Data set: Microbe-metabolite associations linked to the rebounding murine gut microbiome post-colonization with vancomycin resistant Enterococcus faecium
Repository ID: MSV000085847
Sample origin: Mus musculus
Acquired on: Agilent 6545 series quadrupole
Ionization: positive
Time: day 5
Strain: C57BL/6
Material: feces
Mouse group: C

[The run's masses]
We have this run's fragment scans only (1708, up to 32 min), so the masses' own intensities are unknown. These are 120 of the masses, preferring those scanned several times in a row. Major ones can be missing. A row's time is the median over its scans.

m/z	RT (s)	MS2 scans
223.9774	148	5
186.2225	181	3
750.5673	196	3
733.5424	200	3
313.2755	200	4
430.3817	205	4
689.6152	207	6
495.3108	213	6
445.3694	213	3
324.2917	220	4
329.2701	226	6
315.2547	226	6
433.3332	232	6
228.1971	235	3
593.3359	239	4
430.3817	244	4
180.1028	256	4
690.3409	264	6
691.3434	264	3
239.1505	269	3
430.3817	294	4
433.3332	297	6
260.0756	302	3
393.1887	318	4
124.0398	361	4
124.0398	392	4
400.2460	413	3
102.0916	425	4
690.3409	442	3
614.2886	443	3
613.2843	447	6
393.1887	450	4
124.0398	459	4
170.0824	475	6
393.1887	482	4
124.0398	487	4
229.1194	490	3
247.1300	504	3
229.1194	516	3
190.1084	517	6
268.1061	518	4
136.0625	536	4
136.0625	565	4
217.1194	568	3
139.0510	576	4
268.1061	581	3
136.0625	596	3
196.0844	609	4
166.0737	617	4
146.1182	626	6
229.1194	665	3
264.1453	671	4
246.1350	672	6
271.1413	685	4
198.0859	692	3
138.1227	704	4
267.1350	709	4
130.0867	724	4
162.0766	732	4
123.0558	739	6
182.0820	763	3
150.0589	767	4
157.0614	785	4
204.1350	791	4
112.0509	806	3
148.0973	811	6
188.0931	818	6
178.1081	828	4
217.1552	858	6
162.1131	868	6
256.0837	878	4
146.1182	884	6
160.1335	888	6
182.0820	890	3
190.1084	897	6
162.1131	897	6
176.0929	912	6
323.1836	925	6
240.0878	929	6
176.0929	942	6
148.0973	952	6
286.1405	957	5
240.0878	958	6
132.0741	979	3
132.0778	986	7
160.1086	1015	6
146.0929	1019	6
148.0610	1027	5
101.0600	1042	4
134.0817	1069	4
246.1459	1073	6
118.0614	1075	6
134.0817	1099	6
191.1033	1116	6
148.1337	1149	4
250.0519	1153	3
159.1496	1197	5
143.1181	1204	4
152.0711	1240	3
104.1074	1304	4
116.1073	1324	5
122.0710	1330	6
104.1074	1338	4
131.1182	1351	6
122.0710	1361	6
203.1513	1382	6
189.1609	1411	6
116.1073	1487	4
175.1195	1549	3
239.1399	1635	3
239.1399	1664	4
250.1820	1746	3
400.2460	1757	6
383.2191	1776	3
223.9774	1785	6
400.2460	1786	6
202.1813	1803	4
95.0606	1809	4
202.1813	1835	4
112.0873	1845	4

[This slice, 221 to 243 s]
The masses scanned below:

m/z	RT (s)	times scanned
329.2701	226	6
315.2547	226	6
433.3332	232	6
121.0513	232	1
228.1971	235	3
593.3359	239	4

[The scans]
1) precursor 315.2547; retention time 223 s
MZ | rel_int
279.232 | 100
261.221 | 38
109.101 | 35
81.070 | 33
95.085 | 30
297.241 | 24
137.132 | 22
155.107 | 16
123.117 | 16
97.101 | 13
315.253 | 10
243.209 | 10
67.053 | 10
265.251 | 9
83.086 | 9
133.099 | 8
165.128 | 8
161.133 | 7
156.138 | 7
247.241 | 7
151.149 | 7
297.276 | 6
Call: Ion formula C18H35O4+; adduct and structure open.
Fragment ions:
  67.053 = C5H7+
  81.070 = C6H9+
  83.086 = C6H11+
  95.085 = C7H11+
  97.101 = C7H13+
  109.101 = C8H13+
  123.117 = C9H15+ (loss of C9H20O4)
  137.132 = C10H17+ (loss of C8H18O4)
  155.107 = C9H15O2+ (loss of C9H20O2)
  165.128 = C11H17O+
  261.221 = C18H29O+ (loss of 3 H2O)
  279.232 = C18H31O2+ (loss of 2 H2O)
  297.241 = C18H33O3+ (loss of H2O)
  315.253 = C18H35O4+ precursor

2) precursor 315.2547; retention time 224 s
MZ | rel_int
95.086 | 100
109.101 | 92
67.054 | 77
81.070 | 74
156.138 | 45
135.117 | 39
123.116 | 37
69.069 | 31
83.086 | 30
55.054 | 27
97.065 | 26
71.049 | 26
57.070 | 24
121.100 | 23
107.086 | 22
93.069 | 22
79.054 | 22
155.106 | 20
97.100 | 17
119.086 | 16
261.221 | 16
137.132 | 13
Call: A weak lead: FA 18:1;O2, C18H34O4, [M+H]+.
Fragment ions:
  55.054 = C4H7+
  57.070 = C4H9+
  67.054 = C5H7+
  69.069 = C5H9+
  71.049 = C4H7O+
  79.054 = C6H7+
  81.070 = C6H9+
  83.086 = C6H11+
  93.069 = C7H9+
  95.086 = C7H11+
  97.065 = C6H9O+
  97.100 = C7H13+
  107.086 = C8H11+
  109.101 = C8H13+
  123.116 = C9H15+ (loss of C9H20O4)
  135.117 = C10H15+
  137.132 = C10H17+ (loss of C8H18O4)
  155.106 = C9H15O2+ (loss of C9H20O2)
  261.221 = C18H29O+ (loss of 3 H2O)

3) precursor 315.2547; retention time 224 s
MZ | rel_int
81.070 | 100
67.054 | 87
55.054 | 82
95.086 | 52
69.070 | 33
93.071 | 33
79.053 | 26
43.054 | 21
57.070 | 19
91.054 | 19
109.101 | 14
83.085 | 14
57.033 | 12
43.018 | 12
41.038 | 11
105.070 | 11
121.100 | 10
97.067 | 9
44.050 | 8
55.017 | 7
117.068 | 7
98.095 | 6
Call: C18H35O4+; most likely C18H34O4 as [M+H]+. No structure assigned. Class: Fatty Acyls.
Fragment ions:
  41.038 = C3H5+
  43.018 = C2H3O+
  43.054 = C3H7+
  55.017 = C3H3O+
  55.054 = C4H7+
  57.033 = C3H5O+
  57.070 = C4H9+
  67.054 = C5H7+
  69.070 = C5H9+
  79.053 = C6H7+
  81.070 = C6H9+
  83.085 = C6H11+
  91.054 = C7H7+
  95.086 = C7H11+
  105.070 = C8H9+
  109.101 = C8H13+
  121.100 = C9H13+

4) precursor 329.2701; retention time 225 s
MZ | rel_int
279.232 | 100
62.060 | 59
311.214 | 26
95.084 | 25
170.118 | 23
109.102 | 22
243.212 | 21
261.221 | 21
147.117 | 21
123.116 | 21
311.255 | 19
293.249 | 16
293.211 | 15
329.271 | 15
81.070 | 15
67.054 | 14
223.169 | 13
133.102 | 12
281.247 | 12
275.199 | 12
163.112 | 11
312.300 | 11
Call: Ion formula C19H37O4+; adduct and structure open. This scan alone may not settle the call.

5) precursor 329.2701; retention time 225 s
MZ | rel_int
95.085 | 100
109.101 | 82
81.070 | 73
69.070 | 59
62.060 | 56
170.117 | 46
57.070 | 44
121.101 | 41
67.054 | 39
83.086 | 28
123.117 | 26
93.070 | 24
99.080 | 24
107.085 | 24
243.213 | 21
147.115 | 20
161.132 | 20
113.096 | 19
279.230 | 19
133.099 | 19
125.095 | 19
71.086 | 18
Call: C19H37O4+; most likely C19H36O4 as [M+H]+. No structure assigned.
Fragment ions:
  57.070 = C4H9+
  67.054 = C5H7+
  69.070 = C5H9+
  71.086 = C5H11+
  81.070 = C6H9+
  83.086 = C6H11+
  93.070 = C7H9+
  95.085 = C7H11+
  99.080 = C6H11O+
  107.085 = C8H11+
  109.101 = C8H13+
  113.096 = C7H13O+
  121.101 = C9H13+
  123.117 = C9H15+
  125.095 = C8H13O+
  161.132 = C12H17+

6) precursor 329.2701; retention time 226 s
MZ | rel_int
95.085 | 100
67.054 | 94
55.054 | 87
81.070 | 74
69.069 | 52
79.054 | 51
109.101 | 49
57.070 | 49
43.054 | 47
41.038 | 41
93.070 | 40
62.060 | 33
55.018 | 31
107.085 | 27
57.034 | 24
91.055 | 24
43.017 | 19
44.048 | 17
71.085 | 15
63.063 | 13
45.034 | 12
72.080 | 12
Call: C19H37O4+; most likely C19H36O4 as [M+H]+. No structure assigned. Class: Fatty Acyls.
Fragment ions:
  41.038 = C3H5+
  43.017 = C2H3O+
  43.054 = C3H7+
  45.034 = C2H5O+
  55.018 = C3H3O+
  55.054 = C4H7+
  57.034 = C3H5O+
  57.070 = C4H9+
  67.054 = C5H7+
  69.069 = C5H9+
  71.085 = C5H11+
  79.054 = C6H7+
  81.070 = C6H9+
  93.070 = C7H9+
  95.085 = C7H11+
  107.085 = C8H11+
  109.101 = C8H13+

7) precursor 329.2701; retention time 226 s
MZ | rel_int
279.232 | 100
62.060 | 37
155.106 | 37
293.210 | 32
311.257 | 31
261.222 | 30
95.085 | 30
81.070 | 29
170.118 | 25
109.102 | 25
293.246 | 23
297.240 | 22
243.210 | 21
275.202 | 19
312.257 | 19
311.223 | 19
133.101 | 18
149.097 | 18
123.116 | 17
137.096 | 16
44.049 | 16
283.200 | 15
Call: Ion formula C19H37O4+; adduct and structure open.
Fragment ions:
  81.070 = C6H9+
  95.085 = C7H11+
  123.116 = C9H15+
  133.101 = C10H13+
  137.096 = C9H13O+
  149.097 = C10H13O+
  155.106 = C9H15O2+ (loss of C10H22O2)
  243.210 = C18H27+
  279.232 = C18H31O2+
  293.246 = C19H33O2+ (loss of 2 H2O)
  311.257 = C19H35O3+ (loss of H2O)

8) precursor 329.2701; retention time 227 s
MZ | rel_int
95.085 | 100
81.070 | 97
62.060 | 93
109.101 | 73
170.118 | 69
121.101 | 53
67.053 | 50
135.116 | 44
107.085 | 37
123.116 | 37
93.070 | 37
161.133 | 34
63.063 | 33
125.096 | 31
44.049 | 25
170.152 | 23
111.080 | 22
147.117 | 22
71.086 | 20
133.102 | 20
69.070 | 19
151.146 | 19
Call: C19H37O4+; most likely C19H36O4 as [M+H]+. No structure assigned.
Fragment ions:
  67.053 = C5H7+
  69.070 = C5H9+
  71.086 = C5H11+
  81.070 = C6H9+
  93.070 = C7H9+
  95.085 = C7H11+
  107.085 = C8H11+
  109.101 = C8H13+
  111.080 = C7H11O+
  121.101 = C9H13+
  123.116 = C9H15+
  125.096 = C8H13O+
  135.116 = C10H15+
  147.117 = C11H15+
  161.133 = C12H17+

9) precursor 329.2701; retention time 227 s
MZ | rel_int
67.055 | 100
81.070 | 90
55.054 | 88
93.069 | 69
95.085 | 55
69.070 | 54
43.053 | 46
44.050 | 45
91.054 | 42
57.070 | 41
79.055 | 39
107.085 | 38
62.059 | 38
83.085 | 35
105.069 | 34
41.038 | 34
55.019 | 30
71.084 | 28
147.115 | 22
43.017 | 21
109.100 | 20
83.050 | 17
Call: Small ions: 107.085 C8H11+, 95.085 C7H11+, 91.054 C7H7+, 83.085 C6H11+, 81.070 C6H9+, 79.055 C6H7+, 57.070 C4H9+, 55.054 C4H7+, 43.017 C2H3O+, 41.038 C3H5+.

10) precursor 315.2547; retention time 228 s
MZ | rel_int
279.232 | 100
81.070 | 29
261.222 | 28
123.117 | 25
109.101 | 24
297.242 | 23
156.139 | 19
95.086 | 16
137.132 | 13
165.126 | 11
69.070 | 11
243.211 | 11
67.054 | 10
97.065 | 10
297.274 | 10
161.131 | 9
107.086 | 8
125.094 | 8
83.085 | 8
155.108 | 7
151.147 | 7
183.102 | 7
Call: Ion formula C18H35O4+; adduct and structure open.
Fragment ions:
  67.054 = C5H7+
  69.070 = C5H9+
  81.070 = C6H9+
  83.085 = C6H11+
  95.086 = C7H11+
  97.065 = C6H9O+
  107.086 = C8H11+
  109.101 = C8H13+
  123.117 = C9H15+ (loss of C9H20O4)
  137.132 = C10H17+ (loss of C8H18O4)
  151.147 = C11H19+ (loss of C7H16O4)
  161.131 = C12H17+
  165.126 = C11H17O+
  243.211 = C18H27+
  279.232 = C18H31O2+ (loss of 2 H2O)
  297.242 = C18H33O3+ (loss of H2O)

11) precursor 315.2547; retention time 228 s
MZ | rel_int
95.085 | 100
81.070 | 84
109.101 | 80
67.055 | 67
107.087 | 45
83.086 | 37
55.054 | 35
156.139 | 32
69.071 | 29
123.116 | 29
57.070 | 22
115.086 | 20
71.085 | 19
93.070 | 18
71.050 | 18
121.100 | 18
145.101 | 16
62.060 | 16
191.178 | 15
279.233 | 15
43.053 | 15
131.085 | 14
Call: Mass differences fit 2 H2O to 279.233. Small ions: 123.116 C9H15+, 115.086 C5H11N2O+, 109.101 C8H13+, 95.085 C7H11+, 93.070 C7H9+, 83.086 C6H11+, 81.070 C6H9+, 62.060 C2H8NO+, 57.070 C4H9+, 55.054 C4H7+.

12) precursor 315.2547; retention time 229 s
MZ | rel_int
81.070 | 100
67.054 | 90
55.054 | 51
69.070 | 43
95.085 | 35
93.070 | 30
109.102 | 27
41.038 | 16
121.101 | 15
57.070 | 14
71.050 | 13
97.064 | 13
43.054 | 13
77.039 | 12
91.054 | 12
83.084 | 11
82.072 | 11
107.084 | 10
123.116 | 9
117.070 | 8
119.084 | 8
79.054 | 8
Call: C18H35O4+; most likely C18H34O4 as [M+H]+. No structure assigned. Class: Fatty Acyls.
Fragment ions:
  41.038 = C3H5+
  43.054 = C3H7+
  55.054 = C4H7+
  57.070 = C4H9+
  67.054 = C5H7+
  69.070 = C5H9+
  71.050 = C4H7O+
  77.039 = C6H5+
  79.054 = C6H7+
  81.070 = C6H9+
  91.054 = C7H7+
  93.070 = C7H9+
  95.085 = C7H11+
  97.064 = C6H9O+
  117.070 = C9H9+
  121.101 = C9H13+
  123.116 = C9H15+ (loss of C9H20O4)

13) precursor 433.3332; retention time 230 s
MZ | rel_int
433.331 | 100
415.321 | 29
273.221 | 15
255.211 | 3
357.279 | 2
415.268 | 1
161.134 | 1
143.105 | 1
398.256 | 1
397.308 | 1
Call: C27H45O4+; most likely C27H44O4 as [M+H]+. No structure assigned.
Candidates for C27H44O4 [M+H]+, with the chance of each:
  Barbourgenin, CC1C2C(CC3C4CCC5CC(O)CCC5(C)C4CCC32C)OC12CCC(CO)CO2 0.05
  CC1C2C(CC3C4CCC5CC(O)CCC5(C)C4CCC32C)OC12CCC(C)(O)CO2 0.05
  CC1COC(C2(O)OC3CC4C5CCC6CC(O)CCC6(C)C5CCC4(C)C3C2C)C1 0.05
  CC1COC2(OC3CC4C5CCC6CC(O)CCC6(C)C5CCC4(C)C3C2C)C(O)C1 0.05
  something else 0.80
Fragment ions:
  255.211 = C19H27+ (loss of C8H18O4)
  273.221 = C19H29O+ (loss of C8H16O3)
  415.321 = C27H43O3+ (loss of H2O)
  433.331 = C27H45O4+ precursor

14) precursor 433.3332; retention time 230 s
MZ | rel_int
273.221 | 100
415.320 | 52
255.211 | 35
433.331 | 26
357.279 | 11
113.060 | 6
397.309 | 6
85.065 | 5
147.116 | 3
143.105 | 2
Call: C27H45O4+; most likely C27H44O4 as [M+H]+. No structure assigned.
Fragment ions:
  85.065 = C5H9O+
  113.060 = C6H9O2+
  255.211 = C19H27+ (loss of C8H18O4)
  273.221 = C19H29O+ (loss of C8H16O3)
  357.279 = C24H37O2+ (loss of C3H8O2)
  397.309 = C27H41O2+ (loss of 2 H2O)
  415.320 = C27H43O3+ (loss of H2O)
  433.331 = C27H45O4+ precursor

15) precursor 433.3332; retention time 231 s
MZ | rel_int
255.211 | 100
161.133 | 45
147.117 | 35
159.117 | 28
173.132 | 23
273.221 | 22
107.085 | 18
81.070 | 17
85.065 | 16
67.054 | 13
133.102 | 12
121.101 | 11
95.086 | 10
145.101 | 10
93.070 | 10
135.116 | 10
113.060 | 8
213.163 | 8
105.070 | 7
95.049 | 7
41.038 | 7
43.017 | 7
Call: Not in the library, but it fragments like Tigogenin (CC1CCC2(OC1)OC1CC3C4CCC5CC(O)CCC5(C)C4CCC3(C)C1C2C) offset by +15.9949 = +O. 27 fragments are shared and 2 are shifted. Formula C27H44O4, [M+H]+. Probably an extra oxygen (hydroxylated or oxidized form); the site is not known. The formula is firmer than the structure.
Fragment ions:
  67.054 = C5H7+
  81.070 = C6H9+
  85.065 = C5H9O+
  93.070 = C7H9+
  95.049 = C6H7O+
  95.086 = C7H11+
  105.070 = C8H9+
  107.085 = C8H11+
  121.101 = C9H13+
  133.102 = C10H13+
  135.116 = C10H15+
  145.101 = C11H13+
  147.117 = C11H15+
  159.117 = C12H15+
  161.133 = C12H17+
  173.132 = C13H17+
  213.163 = C16H21+
  255.211 = C19H27+ (loss of C8H18O4)
  273.221 = C19H29O+ (loss of C8H16O3)

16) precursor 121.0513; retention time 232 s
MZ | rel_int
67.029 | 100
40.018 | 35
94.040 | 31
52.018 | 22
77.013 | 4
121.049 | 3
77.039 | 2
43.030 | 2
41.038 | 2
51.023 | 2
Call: Putatively Purine (C5H4N4, [M+H]+): c1ncc2nc[nH]c2n1. Compound class: Organoheterocyclic compounds / Imidazopyrimidines.
Fragment ions:
  40.018 = C2H2N+ (loss of C3H3N3)
  52.018 = C3H2N+ (loss of C2H3N3)
  67.029 = C3H3N2+ (loss of C2H2N2)
  94.040 = C4H4N3+ (loss of HCN)
  121.049 = C5H5N4+ precursor

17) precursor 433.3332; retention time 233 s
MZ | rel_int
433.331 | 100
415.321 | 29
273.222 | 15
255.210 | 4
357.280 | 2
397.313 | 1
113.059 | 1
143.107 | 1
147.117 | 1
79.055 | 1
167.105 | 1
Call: C27H45O4+; most likely C27H44O4 as [M+H]+. No structure assigned.
Candidates for C27H44O4 [M+H]+, with the chance of each:
  Barbourgenin, CC1C2C(CC3C4CCC5CC(O)CCC5(C)C4CCC32C)OC12CCC(CO)CO2 0.05
  CC1C2C(CC3C4CCC5CC(O)CCC5(C)C4CCC32C)OC12CCC(C)(O)CO2 0.05
  CC1COC(C2(O)OC3CC4C5CCC6CC(O)CCC6(C)C5CCC4(C)C3C2C)C1 0.05
  CC1COC2(OC3CC4C5CCC6CC(O)CCC6(C)C5CCC4(C)C3C2C)C(O)C1 0.05
  something else 0.80
Fragment ions:
  113.059 = C6H9O2+
  143.107 = C8H15O2+
  255.210 = C19H27+ (loss of C8H18O4)
  273.222 = C19H29O+ (loss of C8H16O3)
  415.321 = C27H43O3+ (loss of H2O)
  433.331 = C27H45O4+ precursor

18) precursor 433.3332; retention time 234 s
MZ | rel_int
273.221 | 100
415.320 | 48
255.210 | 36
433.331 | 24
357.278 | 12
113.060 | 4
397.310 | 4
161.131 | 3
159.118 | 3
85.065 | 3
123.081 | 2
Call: Ion formula C27H45O4+; adduct and structure open.
Fragment ions:
  113.060 = C6H9O2+
  255.210 = C19H27+ (loss of C8H18O4)
  273.221 = C19H29O+ (loss of C8H16O3)
  357.278 = C24H37O2+ (loss of C3H8O2)
  397.310 = C27H41O2+ (loss of 2 H2O)
  415.320 = C27H43O3+ (loss of H2O)
  433.331 = C27H45O4+ precursor

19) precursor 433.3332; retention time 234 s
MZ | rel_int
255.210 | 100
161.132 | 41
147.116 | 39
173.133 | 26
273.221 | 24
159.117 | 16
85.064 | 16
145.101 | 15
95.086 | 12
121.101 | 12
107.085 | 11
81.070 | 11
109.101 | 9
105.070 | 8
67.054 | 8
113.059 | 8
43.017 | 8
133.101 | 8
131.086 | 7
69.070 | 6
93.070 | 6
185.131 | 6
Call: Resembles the [M+H]+ spectrum of Tigogenin (CC1CCC2(OC1)OC1CC3C4CCC5CC(O)CCC5(C)C4CCC3(C)C1C2C, m/z 417.3363); the precursor differs by +O. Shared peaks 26, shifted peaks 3. Formula C27H44O4, [M+H]+. Suggests an extra oxygen (hydroxylated or oxidized form). The formula is firmer than the structure.
Fragment ions:
  67.054 = C5H7+
  69.070 = C5H9+
  81.070 = C6H9+
  85.064 = C5H9O+
  93.070 = C7H9+
  95.086 = C7H11+
  105.070 = C8H9+
  107.085 = C8H11+
  109.101 = C8H13+
  121.101 = C9H13+
  131.086 = C10H11+
  133.101 = C10H13+
  145.101 = C11H13+
  147.116 = C11H15+
  159.117 = C12H15+
  161.132 = C12H17+
  173.133 = C13H17+
  255.210 = C19H27+ (loss of C8H18O4)
  273.221 = C19H29O+ (loss of C8H16O3)

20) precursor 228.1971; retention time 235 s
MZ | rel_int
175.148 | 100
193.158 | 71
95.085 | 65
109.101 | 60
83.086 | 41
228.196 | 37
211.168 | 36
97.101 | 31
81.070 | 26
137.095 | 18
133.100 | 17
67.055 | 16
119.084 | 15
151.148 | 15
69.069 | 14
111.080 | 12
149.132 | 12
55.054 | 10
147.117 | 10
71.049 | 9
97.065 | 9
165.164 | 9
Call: Ion formula C13H26NO2+; adduct and structure open. Class: Fatty Acyls.
Fragment ions:
  55.054 = C4H7+ (loss of C9H19NO2)
  67.055 = C5H7+ (loss of C8H19NO2)
  69.069 = C5H9+ (loss of C8H17NO2)
  71.049 = C4H7O+ (loss of C9H19NO)
  81.070 = C6H9+ (loss of C7H17NO2)
  83.086 = C6H11+ (loss of C7H15NO2)
  95.085 = C7H11+ (loss of C6H15NO2)
  97.065 = C6H9O+ (loss of C7H17NO)
  97.101 = C7H13+ (loss of C6H13NO2)
  109.101 = C8H13+ (loss of C5H13NO2)
  111.080 = C7H11O+ (loss of C6H15NO)
  119.084 = C9H11+
  133.100 = C10H13+
  147.117 = C11H15+
  149.132 = C11H17+
  151.148 = C11H19+ (loss of C2H7NO2)
  165.164 = C12H21+ (loss of CH5NO2)
  175.148 = C13H19+ (loss of 2 H2O + NH3)
  193.158 = C13H21O+ (loss of H2O + NH3)
  211.168 = C13H23O2+ (loss of NH3)
  228.196 = C13H26NO2+ precursor

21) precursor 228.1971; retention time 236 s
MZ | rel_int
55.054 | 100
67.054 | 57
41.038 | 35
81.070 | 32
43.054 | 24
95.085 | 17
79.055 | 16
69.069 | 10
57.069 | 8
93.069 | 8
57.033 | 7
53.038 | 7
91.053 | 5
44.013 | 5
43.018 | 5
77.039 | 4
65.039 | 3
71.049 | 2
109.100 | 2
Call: Ion formula C13H26NO2+; adduct and structure open.
Fragment ions:
  41.038 = C3H5+ (loss of C10H21NO2)
  43.018 = C2H3O+ (loss of C11H23NO)
  43.054 = C3H7+ (loss of C10H19NO2)
  44.013 = CH2NO+ (loss of C12H24O)
  53.038 = C4H5+ (loss of C9H21NO2)
  55.054 = C4H7+ (loss of C9H19NO2)
  57.033 = C3H5O+ (loss of C10H21NO)
  57.069 = C4H9+ (loss of C9H17NO2)
  67.054 = C5H7+ (loss of C8H19NO2)
  69.069 = C5H9+ (loss of C8H17NO2)
  79.055 = C6H7+
  81.070 = C6H9+ (loss of C7H17NO2)
  91.053 = C7H7+
  93.069 = C7H9+
  95.085 = C7H11+ (loss of C6H15NO2)

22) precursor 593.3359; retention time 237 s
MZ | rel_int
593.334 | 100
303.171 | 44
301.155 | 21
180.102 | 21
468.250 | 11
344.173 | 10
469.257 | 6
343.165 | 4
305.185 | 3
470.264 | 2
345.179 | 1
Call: [M+H]+ of C33H44N4O6; a weak lead is Urobilinogen, CCC1=C(C)C(Cc2[nH]c(Cc3[nH]c(CC4NC(=O)C(C)=C4CC)c(C)c3CCC(=O)O)c(CCC(=O)O)c2C)NC1=O or something close to it. Class: Tetrapyrroles and derivatives.
Candidates for C33H44N4O6 [M+H]+, with the chance of each:
  Urobilinogen, CCC1=C(C)C(Cc2[nH]c(Cc3[nH]c(CC4NC(=O)C(C)=C4CC)c(C)c3CCC(=O)O)c(CCC(=O)O)c2C)NC1=O 0.28
  CCC1=C(C)C(Cc2[nH]c(Cc3[nH]c(CC4NC(=O)C(CC)=C4C)c(C)c3CCC(=O)O)c(CCC(=O)O)c2C)NC1=O 0.14
  something else 0.58
Fragment ions:
  180.102 = C10H14NO2+
  303.171 = C17H23N2O3+
  305.185 = C17H25N2O3+
  343.165 = C19H23N2O4+
  344.173 = C19H24N2O4+•
  469.257 = C28H37O6+ (loss of C5H8N4)
  593.334 = C33H45N4O6+ precursor

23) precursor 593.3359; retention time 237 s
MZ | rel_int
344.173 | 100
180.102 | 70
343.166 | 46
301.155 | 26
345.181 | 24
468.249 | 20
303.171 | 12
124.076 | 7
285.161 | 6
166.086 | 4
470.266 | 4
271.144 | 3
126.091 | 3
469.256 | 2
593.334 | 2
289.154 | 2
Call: C33H45N4O6+; most likely C33H44N4O6 as [M+H]+. No structure assigned. Class: Tetrapyrroles and derivatives.
Candidates for C33H44N4O6 [M+H]+, with the chance of each:
  Urobilinogen, CCC1=C(C)C(Cc2[nH]c(Cc3[nH]c(CC4NC(=O)C(C)=C4CC)c(C)c3CCC(=O)O)c(CCC(=O)O)c2C)NC1=O 0.55
  CCC=C(C)C(Cc1[nH]c(C=C2N=C(CC3NC(=O)C(C)=C3CC)C(C)=C2CCC(=O)O)c(CCC(=O)O)c1C)NC=O 0.05
  something else 0.40
Fragment ions:
  124.076 = C7H10NO+
  180.102 = C10H14NO2+
  301.155 = C17H21N2O3+
  303.171 = C17H23N2O3+
  343.166 = C19H23N2O4+
  344.173 = C19H24N2O4+•
  345.181 = C19H25N2O4+
  468.249 = C26H34N3O5+ (loss of C7H11NO)
  593.334 = C33H45N4O6+ precursor

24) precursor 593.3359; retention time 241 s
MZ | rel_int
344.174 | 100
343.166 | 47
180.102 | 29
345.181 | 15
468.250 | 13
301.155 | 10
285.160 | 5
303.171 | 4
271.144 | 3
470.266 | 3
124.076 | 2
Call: C33H45N4O6+; most likely C33H44N4O6 as [M+H]+. No structure assigned. Class: Tetrapyrroles and derivatives.
Candidates for C33H44N4O6 [M+H]+, with the chance of each:
  Urobilinogen, CCC1=C(C)C(Cc2[nH]c(Cc3[nH]c(CC4NC(=O)C(C)=C4CC)c(C)c3CCC(=O)O)c(CCC(=O)O)c2C)NC1=O 0.56
  CCC=C(C)C(Cc1[nH]c(C=C2N=C(CC3NC(=O)C(C)=C3CC)C(C)=C2CCC(=O)O)c(CCC(=O)O)c1C)NC=O 0.05
  something else 0.39
Fragment ions:
  180.102 = C10H14NO2+
  285.160 = C17H21N2O2+
  303.171 = C17H23N2O3+
  343.166 = C22H21N3O+•
  344.174 = C22H22N3O+
  345.181 = C19H25N2O4+

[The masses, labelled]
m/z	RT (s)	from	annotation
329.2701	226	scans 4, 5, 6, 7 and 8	probably C19H36O4 [M+H]+
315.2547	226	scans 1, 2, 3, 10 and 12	tentatively FA 18:1;O2, C18H34O4 [M+H]+
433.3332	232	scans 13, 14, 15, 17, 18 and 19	probably C27H44O4 [M+H]+
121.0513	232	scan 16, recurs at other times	putatively Purine, C5H4N4 [M+H]+ (perhaps background, or a peak's tail)
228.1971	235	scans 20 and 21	C13H26NO2+
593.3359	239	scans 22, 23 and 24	tentatively Urobilinogen or an isomer, C33H44N4O6 [M+H]+